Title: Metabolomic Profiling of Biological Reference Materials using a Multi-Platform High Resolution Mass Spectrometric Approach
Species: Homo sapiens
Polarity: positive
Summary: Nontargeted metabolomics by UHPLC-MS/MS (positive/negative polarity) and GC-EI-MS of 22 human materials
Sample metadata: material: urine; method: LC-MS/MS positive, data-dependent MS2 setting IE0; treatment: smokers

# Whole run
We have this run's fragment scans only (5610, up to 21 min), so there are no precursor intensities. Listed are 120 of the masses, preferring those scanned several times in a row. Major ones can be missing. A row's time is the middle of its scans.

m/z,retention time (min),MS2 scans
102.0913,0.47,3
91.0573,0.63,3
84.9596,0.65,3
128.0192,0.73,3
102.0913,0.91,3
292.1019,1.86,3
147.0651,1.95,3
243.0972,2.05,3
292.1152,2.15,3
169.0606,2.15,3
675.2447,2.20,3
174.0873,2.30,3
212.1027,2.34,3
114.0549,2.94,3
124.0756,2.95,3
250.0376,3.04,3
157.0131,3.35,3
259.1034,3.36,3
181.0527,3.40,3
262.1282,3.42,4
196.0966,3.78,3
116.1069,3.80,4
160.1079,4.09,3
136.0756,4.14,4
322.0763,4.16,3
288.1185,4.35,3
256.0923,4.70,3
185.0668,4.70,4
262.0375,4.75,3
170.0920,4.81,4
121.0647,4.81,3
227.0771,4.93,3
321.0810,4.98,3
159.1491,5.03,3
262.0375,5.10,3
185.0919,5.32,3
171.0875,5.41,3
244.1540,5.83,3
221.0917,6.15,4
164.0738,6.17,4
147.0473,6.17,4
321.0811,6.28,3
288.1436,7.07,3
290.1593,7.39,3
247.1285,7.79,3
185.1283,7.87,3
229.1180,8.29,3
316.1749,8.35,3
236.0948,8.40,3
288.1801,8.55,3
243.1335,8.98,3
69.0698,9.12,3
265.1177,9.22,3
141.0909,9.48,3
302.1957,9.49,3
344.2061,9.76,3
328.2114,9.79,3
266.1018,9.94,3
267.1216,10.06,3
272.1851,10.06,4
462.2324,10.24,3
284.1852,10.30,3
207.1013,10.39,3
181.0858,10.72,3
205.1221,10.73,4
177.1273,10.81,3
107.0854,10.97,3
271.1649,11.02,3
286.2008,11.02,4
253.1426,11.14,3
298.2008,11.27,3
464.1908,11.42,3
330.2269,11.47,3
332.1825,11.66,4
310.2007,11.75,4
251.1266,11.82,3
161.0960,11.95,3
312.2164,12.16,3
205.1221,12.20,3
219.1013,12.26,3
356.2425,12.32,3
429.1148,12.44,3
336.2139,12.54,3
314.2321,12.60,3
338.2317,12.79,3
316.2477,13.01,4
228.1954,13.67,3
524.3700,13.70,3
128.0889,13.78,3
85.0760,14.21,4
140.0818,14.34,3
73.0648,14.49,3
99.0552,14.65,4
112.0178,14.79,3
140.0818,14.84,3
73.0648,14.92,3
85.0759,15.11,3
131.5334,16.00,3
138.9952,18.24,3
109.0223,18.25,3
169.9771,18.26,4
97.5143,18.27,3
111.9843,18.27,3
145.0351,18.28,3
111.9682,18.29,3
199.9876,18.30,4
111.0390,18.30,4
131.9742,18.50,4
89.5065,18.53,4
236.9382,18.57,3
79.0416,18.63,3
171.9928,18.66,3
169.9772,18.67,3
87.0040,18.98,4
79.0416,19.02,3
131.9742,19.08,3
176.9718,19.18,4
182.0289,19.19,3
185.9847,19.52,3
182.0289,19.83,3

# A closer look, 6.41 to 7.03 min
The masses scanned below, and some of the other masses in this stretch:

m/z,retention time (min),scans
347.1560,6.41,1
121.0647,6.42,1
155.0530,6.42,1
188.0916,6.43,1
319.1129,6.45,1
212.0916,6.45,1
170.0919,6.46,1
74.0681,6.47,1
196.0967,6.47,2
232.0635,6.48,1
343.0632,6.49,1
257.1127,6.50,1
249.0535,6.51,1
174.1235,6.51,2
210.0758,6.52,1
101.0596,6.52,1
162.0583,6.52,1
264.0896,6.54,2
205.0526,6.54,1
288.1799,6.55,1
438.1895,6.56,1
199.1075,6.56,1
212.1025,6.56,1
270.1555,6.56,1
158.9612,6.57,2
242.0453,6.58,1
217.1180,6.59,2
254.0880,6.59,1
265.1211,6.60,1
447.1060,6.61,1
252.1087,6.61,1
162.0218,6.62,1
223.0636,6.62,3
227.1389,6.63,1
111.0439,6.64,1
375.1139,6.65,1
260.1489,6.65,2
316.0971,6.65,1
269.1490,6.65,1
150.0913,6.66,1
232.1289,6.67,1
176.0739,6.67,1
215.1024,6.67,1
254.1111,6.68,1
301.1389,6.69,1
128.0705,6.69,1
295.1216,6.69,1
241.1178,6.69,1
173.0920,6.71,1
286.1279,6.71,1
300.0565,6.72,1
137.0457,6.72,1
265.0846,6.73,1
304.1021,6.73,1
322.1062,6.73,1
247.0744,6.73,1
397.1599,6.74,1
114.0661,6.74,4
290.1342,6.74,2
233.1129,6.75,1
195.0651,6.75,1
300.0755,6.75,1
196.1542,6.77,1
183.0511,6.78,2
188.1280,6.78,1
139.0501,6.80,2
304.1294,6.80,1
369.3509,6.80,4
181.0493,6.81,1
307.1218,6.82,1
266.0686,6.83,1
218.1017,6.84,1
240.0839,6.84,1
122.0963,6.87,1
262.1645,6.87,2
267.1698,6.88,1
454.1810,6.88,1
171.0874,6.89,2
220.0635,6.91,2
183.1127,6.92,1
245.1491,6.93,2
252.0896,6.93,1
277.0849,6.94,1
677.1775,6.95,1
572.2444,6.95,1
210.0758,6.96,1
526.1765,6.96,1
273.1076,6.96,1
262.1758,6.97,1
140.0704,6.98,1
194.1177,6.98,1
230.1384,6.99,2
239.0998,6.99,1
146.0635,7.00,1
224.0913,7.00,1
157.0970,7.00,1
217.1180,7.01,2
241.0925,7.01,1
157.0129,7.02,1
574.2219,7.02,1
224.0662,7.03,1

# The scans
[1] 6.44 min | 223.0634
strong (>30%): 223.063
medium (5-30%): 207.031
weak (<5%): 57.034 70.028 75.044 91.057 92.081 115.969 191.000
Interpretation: Likely siloxane background ion. This scan alone may not settle the call. Estimated probability 0.93.

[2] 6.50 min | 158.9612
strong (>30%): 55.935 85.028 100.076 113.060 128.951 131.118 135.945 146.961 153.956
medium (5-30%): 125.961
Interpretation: Likely inorganic or metal-containing ion. Estimated probability 0.80.

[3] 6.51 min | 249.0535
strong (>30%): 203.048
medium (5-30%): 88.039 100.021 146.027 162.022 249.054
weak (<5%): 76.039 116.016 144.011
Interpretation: C8H13N2O5S+; most likely C8H12N2O5S as [M+H]+. No structure assigned. Estimated probability 0.98. Class: Carboxylic acids and derivatives.
Fragment ions:
- m/z 249.054 C8H13N2O5S+ precursor
- m/z 203.048 C7H11N2O3S+ loss of CH2O2
- m/z 162.022 C5H8NO3S+ loss of C3H5NO2
- m/z 146.027 C5H8NO2S+
- m/z 100.021 C4H6NS+
- m/z 88.039 C3H6NO2+
Candidates for C8H12N2O5S [M+H]+, with the chance of each:
- 0.17 CC1(C(=O)O)NC(C(=O)NCC(=O)O)CS1 (in silico)
- 0.03 O=C(O)CNC(=O)C1CSCC(C(=O)O)N1 (in silico)
- 0.80 other

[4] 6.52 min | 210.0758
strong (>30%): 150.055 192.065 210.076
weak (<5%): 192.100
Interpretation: C10H12NO4+; most likely C10H11NO4 as [M+H]+. No structure assigned. Estimated probability 0.97.
Fragment ions:
- m/z 210.076 C10H12NO4+ precursor
- m/z 192.065 C10H10NO3+ loss of H2O
- m/z 150.055 C8H8NO2+ loss of C2H4O2

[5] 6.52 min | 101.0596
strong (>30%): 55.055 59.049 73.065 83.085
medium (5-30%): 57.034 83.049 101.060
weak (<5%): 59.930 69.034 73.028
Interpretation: C5H9O2+; most likely C5H8O2 as [M+H]+. No structure assigned. Estimated probability 0.98.
Fragment ions:
- m/z 101.060 C5H9O2+ precursor
- m/z 83.049 C5H7O+ loss of H2O
- m/z 73.065 C4H9O+ loss of CO
- m/z 73.028 C3H5O2+ loss of C2H4
- m/z 69.034 C4H5O+ loss of CH4O
- m/z 59.049 C3H7O+ loss of C2H2O
- m/z 57.034 C3H5O+ loss of C2H4O
- m/z 55.055 C4H7+ loss of CH2O2
Candidates for C5H8O2 [M+H]+, with the chance of each:
- 0.26 Methyl methacrylate, C=C(C)C(=O)OC
- 0.05 Tiglic acid, CC=C(C)C(=O)O
- 0.69 other

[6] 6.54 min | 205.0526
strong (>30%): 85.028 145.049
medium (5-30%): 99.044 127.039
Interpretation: Composition C8H13O4S+; not identified further. This ion alone may not settle the call. Estimated probability 0.95.
Fragment ions:
- m/z 145.049 C6H9O4+ loss of C2H4S
- m/z 127.039 C6H7O3+ loss of C2H6OS
- m/z 99.044 C5H7O2+
- m/z 85.028 C4H5O2+

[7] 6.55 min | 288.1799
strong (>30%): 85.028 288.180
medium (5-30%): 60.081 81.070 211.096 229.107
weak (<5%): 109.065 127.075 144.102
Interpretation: acylcarnitine; CAR 7:1;O; C14H25NO5; [M+H]+.
Fragment ions:
- m/z 288.180 C14H26NO5+ precursor
- m/z 229.107 C11H17O5+ loss of C3H9N
- m/z 211.096 C11H15O4+
- m/z 144.102 C7H14NO2+
- m/z 127.075 C7H11O2+
- m/z 109.065 C7H9O+
- m/z 85.028 C4H5O2+
- m/z 81.070 C6H9+
- m/z 60.081 C3H10N+

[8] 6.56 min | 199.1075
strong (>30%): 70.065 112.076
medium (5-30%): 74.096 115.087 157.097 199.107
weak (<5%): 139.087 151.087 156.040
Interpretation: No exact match. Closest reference: 2,5-Bis(acetylamino)pentanoic acid, CC(=O)NCCCC(NC(C)=O)C(=O)O ([M+H]+ 217.1183), shifted by -18.0106 (-H2O). Ion formula C9H15N2O3+. Treat the relationship as a lead only.
Fragment ions:
- m/z 199.107 C9H15N2O3+ precursor
- m/z 157.097 C7H13N2O2+ loss of C2H2O
- m/z 139.087 C7H11N2O+ loss of C2H4O2
- m/z 115.087 C5H11N2O+ loss of C4H4O2
- m/z 112.076 C6H10NO+ loss of C3H5NO2
- m/z 70.065 C4H8N+

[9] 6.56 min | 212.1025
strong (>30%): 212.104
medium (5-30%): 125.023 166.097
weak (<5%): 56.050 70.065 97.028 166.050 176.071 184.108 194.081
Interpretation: C9H14N3O3+; most likely C9H13N3O3 as [M+H]+. No structure assigned. Estimated probability 0.94.
Fragment ions:
- m/z 212.104 C9H14N3O3+ precursor
- m/z 184.108 C8H14N3O2+ loss of CO
- m/z 166.097 C8H12N3O+ loss of CH2O2
- m/z 166.050 C8H8NO3+ loss of CH6N2
- m/z 125.023 C6H5O3+ loss of C3H9N3
- m/z 97.028 C5H5O2+
- m/z 70.065 C4H8N+
- m/z 56.050 C3H6N+

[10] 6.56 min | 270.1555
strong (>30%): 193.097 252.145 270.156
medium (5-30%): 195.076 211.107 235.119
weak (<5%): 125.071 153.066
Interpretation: C11H20N5O3+; most likely C11H19N5O3 as [M+H]+. No structure assigned. Estimated probability 0.89.
Fragment ions:
- m/z 270.156 C11H20N5O3+ precursor
- m/z 252.145 C11H18N5O2+ loss of H2O
- m/z 235.119 C11H15N4O2+ loss of H2O + NH3
- m/z 211.107 C10H15N2O3+ loss of CH5N3
- m/z 195.076 C9H11N2O3+ loss of C2H9N3
- m/z 193.097 C10H13N2O2+ loss of CH7N3O
- m/z 153.066 C7H9N2O2+
Candidates for C11H19N5O3 [M+H]+, with the chance of each:
- 0.16 N=C(N)NCCCC1NC(=O)C2(O)CCCN2C1=O (in silico)
- 0.03 N=C(N)NCCCC1(O)NC(=O)C2CCCN2C1=O (in silico)
- 0.81 other

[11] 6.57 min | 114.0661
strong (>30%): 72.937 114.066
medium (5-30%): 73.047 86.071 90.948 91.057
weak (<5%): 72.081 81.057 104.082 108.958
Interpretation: Best ion formula, uncertain: C4H8N3O+. This spectrum alone may not be enough to confirm it.

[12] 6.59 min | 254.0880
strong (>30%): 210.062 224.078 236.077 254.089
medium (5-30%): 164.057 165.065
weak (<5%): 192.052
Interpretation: C9H12N5O4+; most likely C9H11N5O4 as [M+H]+. No structure assigned. Estimated probability 0.98.
Fragment ions:
- m/z 254.089 C9H12N5O4+ precursor
- m/z 236.077 C9H10N5O3+ loss of H2O
- m/z 224.078 C8H10N5O3+ loss of CH2O
- m/z 210.062 C7H8N5O3+ loss of C2H4O
- m/z 192.052 C7H6N5O2+ loss of C2H6O2
- m/z 165.065 C6H7N5O+•
- m/z 164.057 C6H6N5O+ loss of C3H6O3
Candidates for C9H11N5O4 [M+H]+, with the chance of each:
- 0.36 Hydroxysepiapterin, Nc1nc(=O)c2c([nH]1)NCC(C(=O)C(O)CO)=N2
- 0.03 2-amino-6-(1,1,2-trihydroxypropyl)-3H-pteridin-4-one, CC(O)C(O)(O)c1cnc2nc(N)[nH]c(=O)c2n1
- 0.61 other

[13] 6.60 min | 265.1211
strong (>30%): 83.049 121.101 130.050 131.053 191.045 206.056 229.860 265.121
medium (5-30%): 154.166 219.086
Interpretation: Composition C10H21N2O4S+; not identified further. This scan alone may not settle the call.

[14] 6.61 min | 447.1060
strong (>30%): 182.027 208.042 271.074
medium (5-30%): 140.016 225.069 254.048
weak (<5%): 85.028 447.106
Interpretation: C17H23N2O10S+; most likely C17H22N2O10S as [M+H]+. No structure assigned. Estimated probability 0.94. Class: Carboxylic acids and derivatives.
Fragment ions:
- m/z 447.106 C17H23N2O10S+ precursor
- m/z 271.074 C11H15N2O4S+
- m/z 254.048 C11H12NO4S+
- m/z 225.069 C10H13N2O2S+
- m/z 208.042 C10H10NO2S+
- m/z 182.027 C8H8NO2S+
- m/z 140.016 C6H6NOS+
Candidates for C17H22N2O10S [M+H]+, with the chance of each:
- 0.09 CC(=O)Nc1ccc(OC2OC(C(=O)O)C(O)C(O)C2O)c(SCC(N)C(=O)O)c1 (in silico)
- 0.03 CC(=O)Nc1ccc(O)c(SCC(N)C(=O)OC2OC(C(=O)O)C(O)C(O)C2O)c1 (in silico)
- 0.88 other

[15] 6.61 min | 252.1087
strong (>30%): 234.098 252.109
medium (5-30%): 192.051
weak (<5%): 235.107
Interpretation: Best ion formula, uncertain: C10H14N5O3+. Estimated probability 0.73.
Fragment ions:
- m/z 252.109 C10H14N5O3+ precursor
- m/z 234.098 C10H12N5O2+ loss of H2O
- m/z 192.051 C7H6N5O2+ loss of C3H8O
Candidates for C10H13N5O3 [M+H]+, with the chance of each:
- 0.13 CCC(O)c1nc2c(=O)[nH]c(N)nc2n(C)c1=O
- 0.04 2-amino-6-[(1S,2R)-1,2-dihydroxybutyl]-3H-pteridin-4-one, CCC(O)C(O)c1cnc2nc(N)[nH]c(=O)c2n1
- 0.03 O=C(O)CCCCNc1nc2nc[nH]c2c(=O)[nH]1 (in silico)
- 0.80 other

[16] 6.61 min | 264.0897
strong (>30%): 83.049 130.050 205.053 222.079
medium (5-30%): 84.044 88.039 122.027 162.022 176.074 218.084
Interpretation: C10H18NO5S+; most likely C10H17NO5S as [M+H]+. No structure assigned. Estimated probability 0.98. Class: Carboxylic acids and derivatives.
Fragment ions:
- m/z 222.079 C8H16NO4S+ loss of C2H2O
- m/z 218.084 C9H16NO3S+ loss of CH2O2
- m/z 205.053 C8H13O4S+ loss of C2H5NO
- m/z 176.074 C7H14NO2S+ loss of C3H4O3
- m/z 162.022 C5H8NO3S+
- m/z 130.050 C5H8NO3+
- m/z 122.027 C3H8NO2S+
- m/z 88.039 C3H6NO2+
- m/z 84.044 C4H6NO+
- m/z 83.049 C5H7O+

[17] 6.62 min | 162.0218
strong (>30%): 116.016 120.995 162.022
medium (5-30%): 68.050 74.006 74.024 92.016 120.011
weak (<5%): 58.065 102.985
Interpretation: Composition C5H8NO3S+; not identified further. Estimated probability 1.00. Class: Carboxylic acids and derivatives.
Fragment ions:
- m/z 162.022 C5H8NO3S+ precursor
- m/z 120.995 C3H5O3S+ loss of C2H3N
- m/z 120.011 C3H6NO2S+ loss of C2H2O
- m/z 116.016 C4H6NOS+ loss of CH2O2
- m/z 102.985 C3H3O2S+ loss of C2H5NO
- m/z 92.016 C2H6NOS+ loss of C3H2O2
- m/z 74.024 C2H4NO2+ loss of C3H4OS
- m/z 74.006 C2H4NS+ loss of C3H4O3
- m/z 68.050 C4H6N+ loss of CH2O3S
- m/z 58.065 C3H8N+

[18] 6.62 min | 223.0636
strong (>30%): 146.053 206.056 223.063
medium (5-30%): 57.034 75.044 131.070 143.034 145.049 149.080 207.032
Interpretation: Likely siloxane background ion. This scan alone may not settle the call. Estimated probability 0.93.

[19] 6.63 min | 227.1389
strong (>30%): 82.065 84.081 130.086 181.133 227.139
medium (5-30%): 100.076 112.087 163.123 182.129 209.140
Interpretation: C11H19N2O3+; most likely C11H18N2O3 as [M+H]+. No structure assigned. Estimated probability 0.89. Class: Carboxylic acids and derivatives.
Fragment ions:
- m/z 227.139 C11H19N2O3+ precursor
- m/z 181.133 C10H17N2O+ loss of CH2O2
- m/z 163.123 C10H15N2+ loss of CH2O2 + H2O
- m/z 130.086 C6H12NO2+ loss of C5H7NO
- m/z 100.076 C5H10NO+
- m/z 84.081 C5H10N+
- m/z 82.065 C5H8N+
Candidates for C11H18N2O3 [M+H]+, with the chance of each:
- 0.16 2-amino-6-(pent-4-ynoylamino)hexanoic acid, C#CCCC(=O)NCCCCC(N)C(=O)O
- 0.14 6-amino-2-(furan-2-ylmethylamino)hexanoic acid, NCCCCC(NCc1ccco1)C(=O)O
- 0.08 2-amino-6-(furan-2-ylmethylamino)hexanoic acid, NC(CCCCNCc1ccco1)C(=O)O
- 0.06 N6-(1-Methylcycloprop-2-enecarboxamido)lysine (CpK), CC1(C(=O)NCCCCC(N)C(=O)O)C=C1
- 0.56 other

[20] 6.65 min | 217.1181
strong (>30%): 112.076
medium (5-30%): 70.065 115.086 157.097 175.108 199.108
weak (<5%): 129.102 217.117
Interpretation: Neutral formula C9H16N2O4 ([M+H]+); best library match 2,5-Bis(acetylamino)pentanoic acid, SMILES CC(=O)NCCCC(NC(C)=O)C(=O)O. (Organic acids and derivatives / Carboxylic acids and derivatives).
Fragment ions:
- m/z 217.117 C9H17N2O4+ precursor
- m/z 199.108 C9H15N2O3+ loss of H2O
- m/z 175.108 C7H15N2O3+ loss of C2H2O
- m/z 157.097 C7H13N2O2+ loss of C2H4O2
- m/z 129.102 C6H13N2O+ loss of C3H4O3
- m/z 115.086 C5H11N2O+
- m/z 112.076 C6H10NO+
- m/z 70.065 C4H8N+

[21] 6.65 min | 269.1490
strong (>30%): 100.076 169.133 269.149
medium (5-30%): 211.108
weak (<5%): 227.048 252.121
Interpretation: Composition C13H21N2O4+; not identified further. Estimated probability 0.90.
Fragment ions:
- m/z 269.149 C13H21N2O4+ precursor
- m/z 211.108 C10H15N2O3+ loss of C3H6O
- m/z 169.133 C9H17N2O+
- m/z 100.076 C5H10NO+
Candidates for C13H20N2O4 [M+H]+, with the chance of each:
- 0.17 CC(=O)NCCCNCC(O)c1ccc(O)c(O)c1
- 0.83 other

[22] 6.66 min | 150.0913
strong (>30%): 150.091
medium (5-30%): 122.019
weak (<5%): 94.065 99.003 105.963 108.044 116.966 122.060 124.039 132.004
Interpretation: Best ion formula, uncertain: C9H12NO+.

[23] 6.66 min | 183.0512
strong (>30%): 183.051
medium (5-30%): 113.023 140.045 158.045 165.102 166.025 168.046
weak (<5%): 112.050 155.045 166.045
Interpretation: C6H7N4O3+; most likely C6H6N4O3 as [M+H]+. No structure assigned.

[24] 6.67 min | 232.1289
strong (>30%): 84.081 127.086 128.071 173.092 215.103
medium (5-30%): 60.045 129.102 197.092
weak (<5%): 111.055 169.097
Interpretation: Composition C9H18N3O4+; not identified further. Estimated probability 1.00. Class: Carboxylic acids and derivatives.
Fragment ions:
- m/z 215.103 C9H15N2O4+ loss of NH3
- m/z 197.092 C9H13N2O3+ loss of H2O + NH3
- m/z 173.092 C7H13N2O3+ loss of C2H5NO
- m/z 129.102 C6H13N2O+
- m/z 128.071 C6H10NO2+
- m/z 127.086 C6H11N2O+
- m/z 84.081 C5H10N+
- m/z 60.045 C2H6NO+

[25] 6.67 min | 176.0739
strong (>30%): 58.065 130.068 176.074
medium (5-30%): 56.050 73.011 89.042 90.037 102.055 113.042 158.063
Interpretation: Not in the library, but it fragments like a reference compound (CC(O)CNC(CCS)C(=O)O) offset by -18.0106 = -H2O. Ion formula C7H14NO2S+. The formula is firmer than the structure.
Fragment ions:
- m/z 176.074 C7H14NO2S+ precursor
- m/z 158.063 C7H12NOS+ loss of H2O
- m/z 130.068 C6H12NS+ loss of CH2O2
- m/z 113.042 C6H9S+ loss of CH5NO2
- m/z 102.055 C4H8NO2+ loss of C3H6S
- m/z 90.037 C3H8NS+ loss of C4H6O2
- m/z 89.042 C4H9S+ loss of C3H5NO2
- m/z 73.011 C3H5S+
- m/z 58.065 C3H8N+
- m/z 56.050 C3H6N+

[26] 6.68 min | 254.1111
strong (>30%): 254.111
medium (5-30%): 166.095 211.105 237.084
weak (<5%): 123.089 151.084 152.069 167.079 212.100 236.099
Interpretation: [M+Na]+ of C9H17N3O4, probably N-acetylhomocitrulline, CC(=O)NC(CCCCNC(N)=O)C(=O)O. Estimated probability 0.71. Class: Carboxylic acids and derivatives.
Fragment ions:
- m/z 254.111 C9H17N3NaO4+ precursor
- m/z 237.084 C9H14N2NaO4+ loss of NH3
- m/z 212.100 C7H15N3NaO3+ loss of C2H2O
- m/z 211.105 C8H16N2NaO3+ loss of HNCO
- m/z 167.079 C6H12N2NaO2+ loss of C3H5NO2
- m/z 166.095 C6H13N3NaO+ loss of C3H4O3
- m/z 152.069 C6H11NNaO2+
- m/z 151.084 C6H12N2NaO+
- m/z 123.089 C5H12N2Na+
Candidates for C9H17N3O4 [M+Na]+, with the chance of each:
- 0.71 N-acetylhomocitrulline, CC(=O)NC(CCCCNC(N)=O)C(=O)O
- 0.29 other

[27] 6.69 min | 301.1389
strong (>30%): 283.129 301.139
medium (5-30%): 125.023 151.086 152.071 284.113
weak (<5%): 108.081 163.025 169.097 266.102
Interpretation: C13H21N2O6+; most likely C13H20N2O6 as [M+H]+. No structure assigned. Estimated probability 0.77.
Fragment ions:
- m/z 301.139 C13H21N2O6+ precursor
- m/z 284.113 C13H18NO6+ loss of NH3
- m/z 283.129 C13H19N2O5+ loss of H2O
- m/z 266.102 C13H16NO5+ loss of H2O + NH3
- m/z 169.097 C8H13N2O2+
- m/z 152.071 C8H10NO2+
- m/z 151.086 C8H11N2O+
- m/z 125.023 C6H5O3+
- m/z 108.081 C7H10N+

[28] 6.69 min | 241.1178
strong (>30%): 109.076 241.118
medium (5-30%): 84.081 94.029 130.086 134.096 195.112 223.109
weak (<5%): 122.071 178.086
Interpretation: C11H17N2O4+; most likely C11H16N2O4 as [M+H]+. No structure assigned. Estimated probability 0.83.
Fragment ions:
- m/z 241.118 C11H17N2O4+ precursor
- m/z 223.109 C11H15N2O3+ loss of H2O
- m/z 195.112 C10H15N2O2+ loss of CH2O2
- m/z 178.086 C10H12NO2+ loss of CH5NO2
- m/z 134.096 C9H12N+
- m/z 130.086 C6H12NO2+
- m/z 109.076 C6H9N2+
- m/z 94.029 C5H4NO+
- m/z 84.081 C5H10N+

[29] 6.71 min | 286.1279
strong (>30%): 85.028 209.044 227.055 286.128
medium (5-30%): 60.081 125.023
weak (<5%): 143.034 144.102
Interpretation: Composition C13H20NO6+; not identified further. Estimated probability 0.99.
Fragment ions:
- m/z 286.128 C13H20NO6+ precursor
- m/z 227.055 C10H11O6+ loss of C3H9N
- m/z 209.044 C10H9O5+
- m/z 144.102 C7H14NO2+
- m/z 143.034 C6H7O4+
- m/z 125.023 C6H5O3+
- m/z 85.028 C4H5O2+
- m/z 60.081 C3H10N+

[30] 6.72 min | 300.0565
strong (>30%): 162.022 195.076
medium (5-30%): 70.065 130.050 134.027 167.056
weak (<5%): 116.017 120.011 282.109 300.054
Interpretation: Low-mass fragments fit 167.056 C6H7N4O2+, 70.065 C4H8N+. Formula: undetermined. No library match.

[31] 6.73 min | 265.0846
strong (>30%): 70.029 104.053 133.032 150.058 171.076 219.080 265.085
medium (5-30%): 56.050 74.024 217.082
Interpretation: [M+H]+ of C9H16N2O5S, probably CSCCC(NC(=O)CC(N)C(=O)O)C(=O)O. Estimated probability 0.78.
Fragment ions:
- m/z 265.085 C9H17N2O5S+ precursor
- m/z 219.080 C8H15N2O3S+ loss of CH2O2
- m/z 217.082 C8H13N2O5+ loss of CH4S
- m/z 171.076 C7H11N2O3+ loss of C2H6O2S
- m/z 150.058 C5H12NO2S+ from *NC(CCSC)C(=O)O
- m/z 133.032 C5H9O2S+ from *C(CCSC)C(=O)O
- m/z 104.053 C4H10NS+
- m/z 74.024 C2H4NO2+
- m/z 70.029 C3H4NO+
- m/z 56.050 C3H6N+
Candidates for C9H16N2O5S [M+H]+, with the chance of each:
- 0.78 CSCCC(NC(=O)CC(N)C(=O)O)C(=O)O
- 0.22 other

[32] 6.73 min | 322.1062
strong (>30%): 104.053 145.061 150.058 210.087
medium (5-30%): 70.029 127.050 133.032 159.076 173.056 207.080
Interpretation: [M+H]+ of C11H19N3O6S; a weak lead is Asp-Gly-Met, CSCCC(NC(=O)CNC(=O)C(N)CC(=O)O)C(=O)O or something close to it. Estimated probability 0.51.
Fragment ions:
- m/z 210.087 C9H12N3O3+
- m/z 207.080 C7H15N2O3S+
- m/z 173.056 C6H9N2O4+
- m/z 159.076 C6H11N2O3+
- m/z 150.058 C5H12NO2S+
- m/z 145.061 C5H9N2O3+
- m/z 133.032 C5H9O2S+
- m/z 127.050 C5H7N2O2+
- m/z 104.053 C4H10NS+
- m/z 70.029 C3H4NO+
Candidates for C11H19N3O6S [M+H]+, with the chance of each:
- 0.11 Asp-Gly-Met, CSCCC(NC(=O)CNC(=O)C(N)CC(=O)O)C(=O)O
- 0.89 other

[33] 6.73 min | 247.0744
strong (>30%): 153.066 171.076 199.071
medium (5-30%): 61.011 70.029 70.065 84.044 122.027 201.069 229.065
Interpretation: Comes out with scan 31, and together they fit one molecule, C9H16N2O5S, as [M+H]+ there and [M+H-H2O]+ here. The ion is then C9H15N2O4S+.
Fragment ions:
- m/z 229.065 C9H13N2O3S+ loss of H2O
- m/z 201.069 C8H13N2O2S+ loss of CH2O2
- m/z 199.071 C8H11N2O4+ loss of CH4S
- m/z 171.076 C7H11N2O3+ loss of C2H4OS
- m/z 153.066 C7H9N2O2+ loss of C2H6O2S
- m/z 122.027 C3H8NO2S+
- m/z 84.044 C4H6NO+
- m/z 70.065 C4H8N+
- m/z 70.029 C3H4NO+
- m/z 61.011 C2H5S+

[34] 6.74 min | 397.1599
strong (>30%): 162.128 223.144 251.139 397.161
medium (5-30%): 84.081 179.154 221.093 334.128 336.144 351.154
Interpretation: Best ion formula, uncertain: C18H25N2O8+. Estimated probability 0.56.
Fragment ions:
- m/z 397.161 C18H25N2O8+ precursor
- m/z 351.154 C17H23N2O6+ loss of CH2O2
- m/z 336.144 C17H22NO6+ loss of CH3NO2
- m/z 334.128 C17H20NO6+ loss of CH5NO2
- m/z 251.139 C13H19N2O3+
- m/z 223.144 C12H19N2O2+
- m/z 221.093 C11H13N2O3+
- m/z 179.154 C11H19N2+
- m/z 162.128 C11H16N+
- m/z 84.081 C5H10N+

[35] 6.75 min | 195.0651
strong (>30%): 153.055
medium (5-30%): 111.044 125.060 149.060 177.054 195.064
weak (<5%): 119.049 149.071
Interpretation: Composition C10H11O4+; not identified further. Estimated probability 1.00.
Fragment ions:
- m/z 195.064 C10H11O4+ precursor
- m/z 177.054 C10H9O3+ loss of H2O
- m/z 153.055 C8H9O3+ loss of C2H2O
- m/z 149.060 C9H9O2+ loss of CH2O2
- m/z 125.060 C7H9O2+ loss of C3H2O2
- m/z 111.044 C6H7O2+ loss of C4H4O2

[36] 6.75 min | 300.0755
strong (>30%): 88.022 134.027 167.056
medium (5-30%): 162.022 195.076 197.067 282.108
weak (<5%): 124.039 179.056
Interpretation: Best ion formula, uncertain: C10H14N5O4S+. Estimated probability 0.54.
Fragment ions:
- m/z 197.067 C7H9N4O3+
- m/z 195.076 C9H11N2O3+
- m/z 167.056 C6H7N4O2+
- m/z 162.022 C5H8NO3S+
- m/z 134.027 C4H8NO2S+
- m/z 124.039 C6H6NO2+
- m/z 88.022 C3H6NS+

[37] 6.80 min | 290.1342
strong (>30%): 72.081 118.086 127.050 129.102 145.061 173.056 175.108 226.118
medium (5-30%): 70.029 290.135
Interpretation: C11H20N3O6+; most likely C11H19N3O6 as [M+H]+. No structure assigned. Estimated probability 0.99.
Fragment ions:
- m/z 290.135 C11H20N3O6+ precursor
- m/z 226.118 C10H16N3O3+ loss of CH2O2 + H2O
- m/z 175.108 C7H15N2O3+
- m/z 173.056 C6H9N2O4+
- m/z 145.061 C5H9N2O3+
- m/z 129.102 C6H13N2O+
- m/z 127.050 C5H7N2O2+
- m/z 118.086 C5H12NO2+
- m/z 72.081 C4H10N+
- m/z 70.029 C3H4NO+
Candidates for C11H19N3O6 [M+H]+, with the chance of each:
- 0.14 Asp-Gly-Val, CC(C)C(NC(=O)CNC(=O)C(N)CC(=O)O)C(=O)O
- 0.04 CC(C)C(NC(=O)CNC(=O)CC(N)C(=O)O)C(=O)O (in silico)
- 0.82 other

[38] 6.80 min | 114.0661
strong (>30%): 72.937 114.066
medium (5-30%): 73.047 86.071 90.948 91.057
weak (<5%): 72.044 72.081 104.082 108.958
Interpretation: Composition C4H8N3O+; not identified further. Possibly formed in the source.

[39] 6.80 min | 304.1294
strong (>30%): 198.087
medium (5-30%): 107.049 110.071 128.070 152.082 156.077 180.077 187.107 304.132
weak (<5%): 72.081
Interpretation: C15H18N3O4+; most likely C15H17N3O4 as [M+H]+. No structure assigned. Estimated probability 0.99. Class: Carboxylic acids and derivatives.
Fragment ions:
- m/z 304.132 C15H18N3O4+ precursor
- m/z 198.087 C8H12N3O3+
- m/z 180.077 C8H10N3O2+
- m/z 156.077 C6H10N3O2+
- m/z 152.082 C7H10N3O+
- m/z 128.070 C6H10NO2+
- m/z 110.071 C5H8N3+
- m/z 107.049 C7H7O+

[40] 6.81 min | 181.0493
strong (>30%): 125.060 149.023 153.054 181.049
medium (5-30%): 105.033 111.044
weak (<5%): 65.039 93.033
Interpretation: Composition C9H9O4+; not identified further. Estimated probability 0.99.
Fragment ions:
- m/z 181.049 C9H9O4+ precursor
- m/z 153.054 C8H9O3+ loss of CO
- m/z 149.023 C8H5O3+ loss of CH4O
- m/z 125.060 C7H9O2+ loss of C2O2
- m/z 111.044 C6H7O2+ loss of C3H2O2
- m/z 105.033 C7H5O+ loss of C2H4O3
- m/z 93.033 C6H5O+ loss of C3H4O3

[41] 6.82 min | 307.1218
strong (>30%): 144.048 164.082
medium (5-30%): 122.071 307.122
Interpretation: C14H19N4O2S+; most likely C14H19N4O2S as [M]+. No structure assigned. Estimated probability 0.99.
Fragment ions:
- m/z 307.122 C14H19N4O2S+ precursor
- m/z 164.082 C8H10N3O+
- m/z 144.048 C6H10NOS+
- m/z 122.071 C6H8N3+
Candidates for C14H19N4O2S [M]+, with the chance of each:
- 0.20 CC(=O)Nc1nc(C)ncc1C[n+]1csc(CCO)c1C (in silico)
- 0.09 CC(=O)OCCc1sc[n+](Cc2cnc(C)nc2N)c1C
- 0.03 CC(=O)Nc1ccc(C[n+]2csc(CCO)c2C)c(N)n1
- 0.68 other

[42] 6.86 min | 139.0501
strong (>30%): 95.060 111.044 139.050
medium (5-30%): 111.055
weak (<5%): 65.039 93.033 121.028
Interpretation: C6H7N2O2+; most likely C6H6N2O2 as [M+H]+. No structure assigned. Estimated probability 0.98.
Fragment ions:
- m/z 139.050 C6H7N2O2+ precursor
- m/z 111.055 C5H7N2O+ loss of CO
- m/z 95.060 C5H7N2+ loss of CO2
- m/z 65.039 C5H5+ loss of CH2N2O2

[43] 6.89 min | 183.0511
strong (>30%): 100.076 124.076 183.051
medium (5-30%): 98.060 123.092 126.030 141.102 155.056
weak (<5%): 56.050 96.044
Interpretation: Best ion formula, uncertain: C6H7N4O3+. This spectrum alone may not be enough to confirm it. Much of the strong signal is not assigned to this ion.

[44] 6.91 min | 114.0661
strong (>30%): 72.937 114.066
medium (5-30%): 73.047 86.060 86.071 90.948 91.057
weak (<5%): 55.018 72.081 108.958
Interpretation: Best ion formula, uncertain: C4H8N3O+. Possibly formed in the source.

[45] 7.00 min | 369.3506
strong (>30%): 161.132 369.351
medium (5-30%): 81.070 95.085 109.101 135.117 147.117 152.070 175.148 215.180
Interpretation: [M+H-2H2O]+ of C27H48O2; a weak lead is 5-beta-cholestan-3-beta,6-beta-diol, CC(C)CCCC(C)C1CCC2C3CC(O)C4CC(O)CCC4(C)C3CCC12C or something close to it. Estimated probability 0.67. Class: Steroids and steroid derivatives.
Fragment ions:
- m/z 369.351 C27H45+ precursor
- m/z 215.180 C16H23+
- m/z 175.148 C13H19+
- m/z 161.132 C12H17+
- m/z 147.117 C11H15+
- m/z 135.117 C10H15+
- m/z 109.101 C8H13+
- m/z 95.085 C7H11+
- m/z 81.070 C6H9+

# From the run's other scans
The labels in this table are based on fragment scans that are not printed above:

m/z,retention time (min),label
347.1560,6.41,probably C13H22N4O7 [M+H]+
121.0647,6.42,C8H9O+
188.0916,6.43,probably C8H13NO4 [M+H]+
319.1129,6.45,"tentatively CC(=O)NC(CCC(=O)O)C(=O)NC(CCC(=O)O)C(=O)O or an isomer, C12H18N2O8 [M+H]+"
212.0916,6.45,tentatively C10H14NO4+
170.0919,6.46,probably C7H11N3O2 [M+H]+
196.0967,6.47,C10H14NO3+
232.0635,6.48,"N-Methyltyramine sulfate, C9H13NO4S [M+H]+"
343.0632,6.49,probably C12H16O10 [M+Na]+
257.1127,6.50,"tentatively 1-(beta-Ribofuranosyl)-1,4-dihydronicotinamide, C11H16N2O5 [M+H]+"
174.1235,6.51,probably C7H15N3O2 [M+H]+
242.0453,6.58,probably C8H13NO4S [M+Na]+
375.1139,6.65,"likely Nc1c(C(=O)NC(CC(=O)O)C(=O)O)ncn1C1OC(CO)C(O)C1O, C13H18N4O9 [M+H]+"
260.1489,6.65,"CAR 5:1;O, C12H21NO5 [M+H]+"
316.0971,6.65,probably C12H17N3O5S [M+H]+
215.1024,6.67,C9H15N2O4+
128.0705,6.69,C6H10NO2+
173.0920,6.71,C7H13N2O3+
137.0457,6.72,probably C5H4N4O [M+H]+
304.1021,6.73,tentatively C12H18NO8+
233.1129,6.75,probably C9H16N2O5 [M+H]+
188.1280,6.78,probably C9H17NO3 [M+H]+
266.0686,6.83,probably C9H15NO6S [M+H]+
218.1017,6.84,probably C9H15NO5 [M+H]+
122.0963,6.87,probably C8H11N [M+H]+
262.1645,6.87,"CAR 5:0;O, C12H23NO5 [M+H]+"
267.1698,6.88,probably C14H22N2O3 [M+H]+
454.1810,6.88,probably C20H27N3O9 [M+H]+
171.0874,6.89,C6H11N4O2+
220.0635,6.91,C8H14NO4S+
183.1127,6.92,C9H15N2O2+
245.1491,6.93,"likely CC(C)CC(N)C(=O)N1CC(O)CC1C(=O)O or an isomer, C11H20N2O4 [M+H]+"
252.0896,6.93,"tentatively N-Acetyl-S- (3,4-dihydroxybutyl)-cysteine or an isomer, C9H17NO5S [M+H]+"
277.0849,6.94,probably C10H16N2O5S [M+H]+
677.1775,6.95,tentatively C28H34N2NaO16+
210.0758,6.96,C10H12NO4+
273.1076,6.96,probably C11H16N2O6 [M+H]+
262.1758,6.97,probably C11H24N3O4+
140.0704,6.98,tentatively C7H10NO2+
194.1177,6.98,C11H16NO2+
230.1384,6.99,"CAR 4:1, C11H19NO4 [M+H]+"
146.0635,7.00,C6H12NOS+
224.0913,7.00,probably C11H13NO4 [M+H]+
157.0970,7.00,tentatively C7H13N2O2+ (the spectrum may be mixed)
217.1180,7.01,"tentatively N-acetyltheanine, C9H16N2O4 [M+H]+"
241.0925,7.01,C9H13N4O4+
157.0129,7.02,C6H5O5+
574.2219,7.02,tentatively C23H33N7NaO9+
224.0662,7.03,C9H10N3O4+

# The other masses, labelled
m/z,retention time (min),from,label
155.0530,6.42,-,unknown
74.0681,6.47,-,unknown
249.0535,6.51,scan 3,probably C8H12N2O5S [M+H]+
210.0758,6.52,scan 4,probably C10H11NO4 [M+H]+
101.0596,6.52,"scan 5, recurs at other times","probably C5H8O2 [M+H]+ (perhaps background, or a peak's tail)"
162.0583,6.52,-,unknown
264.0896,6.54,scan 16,probably C10H17NO5S [M+H]+
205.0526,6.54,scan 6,probably C8H13O4S+
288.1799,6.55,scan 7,"CAR 7:1;O, C14H25NO5 [M+H]+"
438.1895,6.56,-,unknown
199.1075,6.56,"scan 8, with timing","probably [M+H-H2O]+ of the molecule that gives 217.1180 (putatively 2,5-Bis(acetylamino)pentanoic acid)"
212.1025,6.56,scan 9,probably C9H13N3O3 [M+H]+
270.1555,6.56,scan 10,probably C11H19N5O3 [M+H]+
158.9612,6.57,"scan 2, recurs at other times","probably an inorganic or metal-containing ion (perhaps background, or a peak's tail)"
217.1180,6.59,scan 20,"putatively 2,5-Bis(acetylamino)pentanoic acid, C9H16N2O4 [M+H]+"
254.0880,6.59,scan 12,probably C9H11N5O4 [M+H]+
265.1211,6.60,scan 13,probably C10H21N2O4S+
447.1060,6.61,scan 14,probably C17H22N2O10S [M+H]+
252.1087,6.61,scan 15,tentatively C10H14N5O3+
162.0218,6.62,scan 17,C5H8NO3S+
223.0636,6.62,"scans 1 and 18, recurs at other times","probably a siloxane background ion (perhaps background, or a peak's tail)"
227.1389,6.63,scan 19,probably C11H18N2O3 [M+H]+
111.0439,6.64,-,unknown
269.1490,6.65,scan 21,C13H21N2O4+
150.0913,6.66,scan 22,tentatively C9H12NO+
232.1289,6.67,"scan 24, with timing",probably [M+H]+ of the molecule that gives 254.1111 (likely N-acetylhomocitrulline)
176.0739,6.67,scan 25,C7H14NO2S+
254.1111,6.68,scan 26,"likely N-acetylhomocitrulline, C9H17N3O4 [M+Na]+"
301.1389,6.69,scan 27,probably C13H20N2O6 [M+H]+
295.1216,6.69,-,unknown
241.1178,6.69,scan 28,probably C11H16N2O4 [M+H]+
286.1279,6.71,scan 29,C13H20NO6+
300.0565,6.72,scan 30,unknown
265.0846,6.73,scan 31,"likely CSCCC(NC(=O)CC(N)C(=O)O)C(=O)O, C9H16N2O5S [M+H]+"
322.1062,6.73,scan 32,"tentatively Asp-Gly-Met or an isomer, C11H19N3O6S [M+H]+"
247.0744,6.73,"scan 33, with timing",probably [M+H-H2O]+ of the molecule that gives 265.0846 (likely CSCCC(NC(=O)CC(N)C(=O)O)C(=O)O)
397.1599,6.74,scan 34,tentatively C18H25N2O8+
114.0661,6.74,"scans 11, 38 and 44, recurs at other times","tentatively C4H8N3O+ (perhaps background, or a peak's tail)"
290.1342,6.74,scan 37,probably C11H19N3O6 [M+H]+
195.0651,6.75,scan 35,C10H11O4+
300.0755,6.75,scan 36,tentatively C10H14N5O4S+
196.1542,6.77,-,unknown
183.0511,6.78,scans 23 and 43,probably C6H6N4O3 [M+H]+
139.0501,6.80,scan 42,probably C6H6N2O2 [M+H]+
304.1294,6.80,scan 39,probably C15H17N3O4 [M+H]+
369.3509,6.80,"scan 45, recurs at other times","tentatively 5-beta-cholestan-3-beta,6-beta-diol or an isomer, C27H48O2 [M+H-2H2O]+ (perhaps background, or a peak's tail)"
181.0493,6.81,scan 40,C9H9O4+
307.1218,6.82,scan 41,probably C14H19N4O2S [M]+
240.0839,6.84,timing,probably [M+Na]+ of the molecule that gives 218.1017 (C9H15NO5)
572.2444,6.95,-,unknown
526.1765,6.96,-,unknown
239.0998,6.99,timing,probably [M+Na]+ of the molecule that gives 217.1180 (tentatively N-acetyltheanine)

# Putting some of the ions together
- At 6.59 min, 2 masses probably come from one molecule, putatively 2,5-Bis(acetylamino)pentanoic acid (C9H16N2O4): 217.1180 [M+H]+ and 199.1075 [M+H-H2O]+.
- At 6.68 min, 2 masses probably come from one molecule, likely N-acetylhomocitrulline (C9H17N3O4): 254.1111 [M+Na]+ and 232.1289 [M+H]+.
- At 6.73 min, 2 masses probably come from one molecule, likely CSCCC(NC(=O)CC(N)C(=O)O)C(=O)O (C9H16N2O5S): 265.0846 [M+H]+ and 247.0744 [M+H-H2O]+.
- At 6.84 min, 2 masses probably come from one molecule, C9H15NO5: 218.1017 [M+H]+ and 240.0839 [M+Na]+.
- At 7.01 min, 2 masses probably come from one molecule, tentatively N-acetyltheanine (C9H16N2O4): 217.1180 [M+H]+ and 239.0998 [M+Na]+.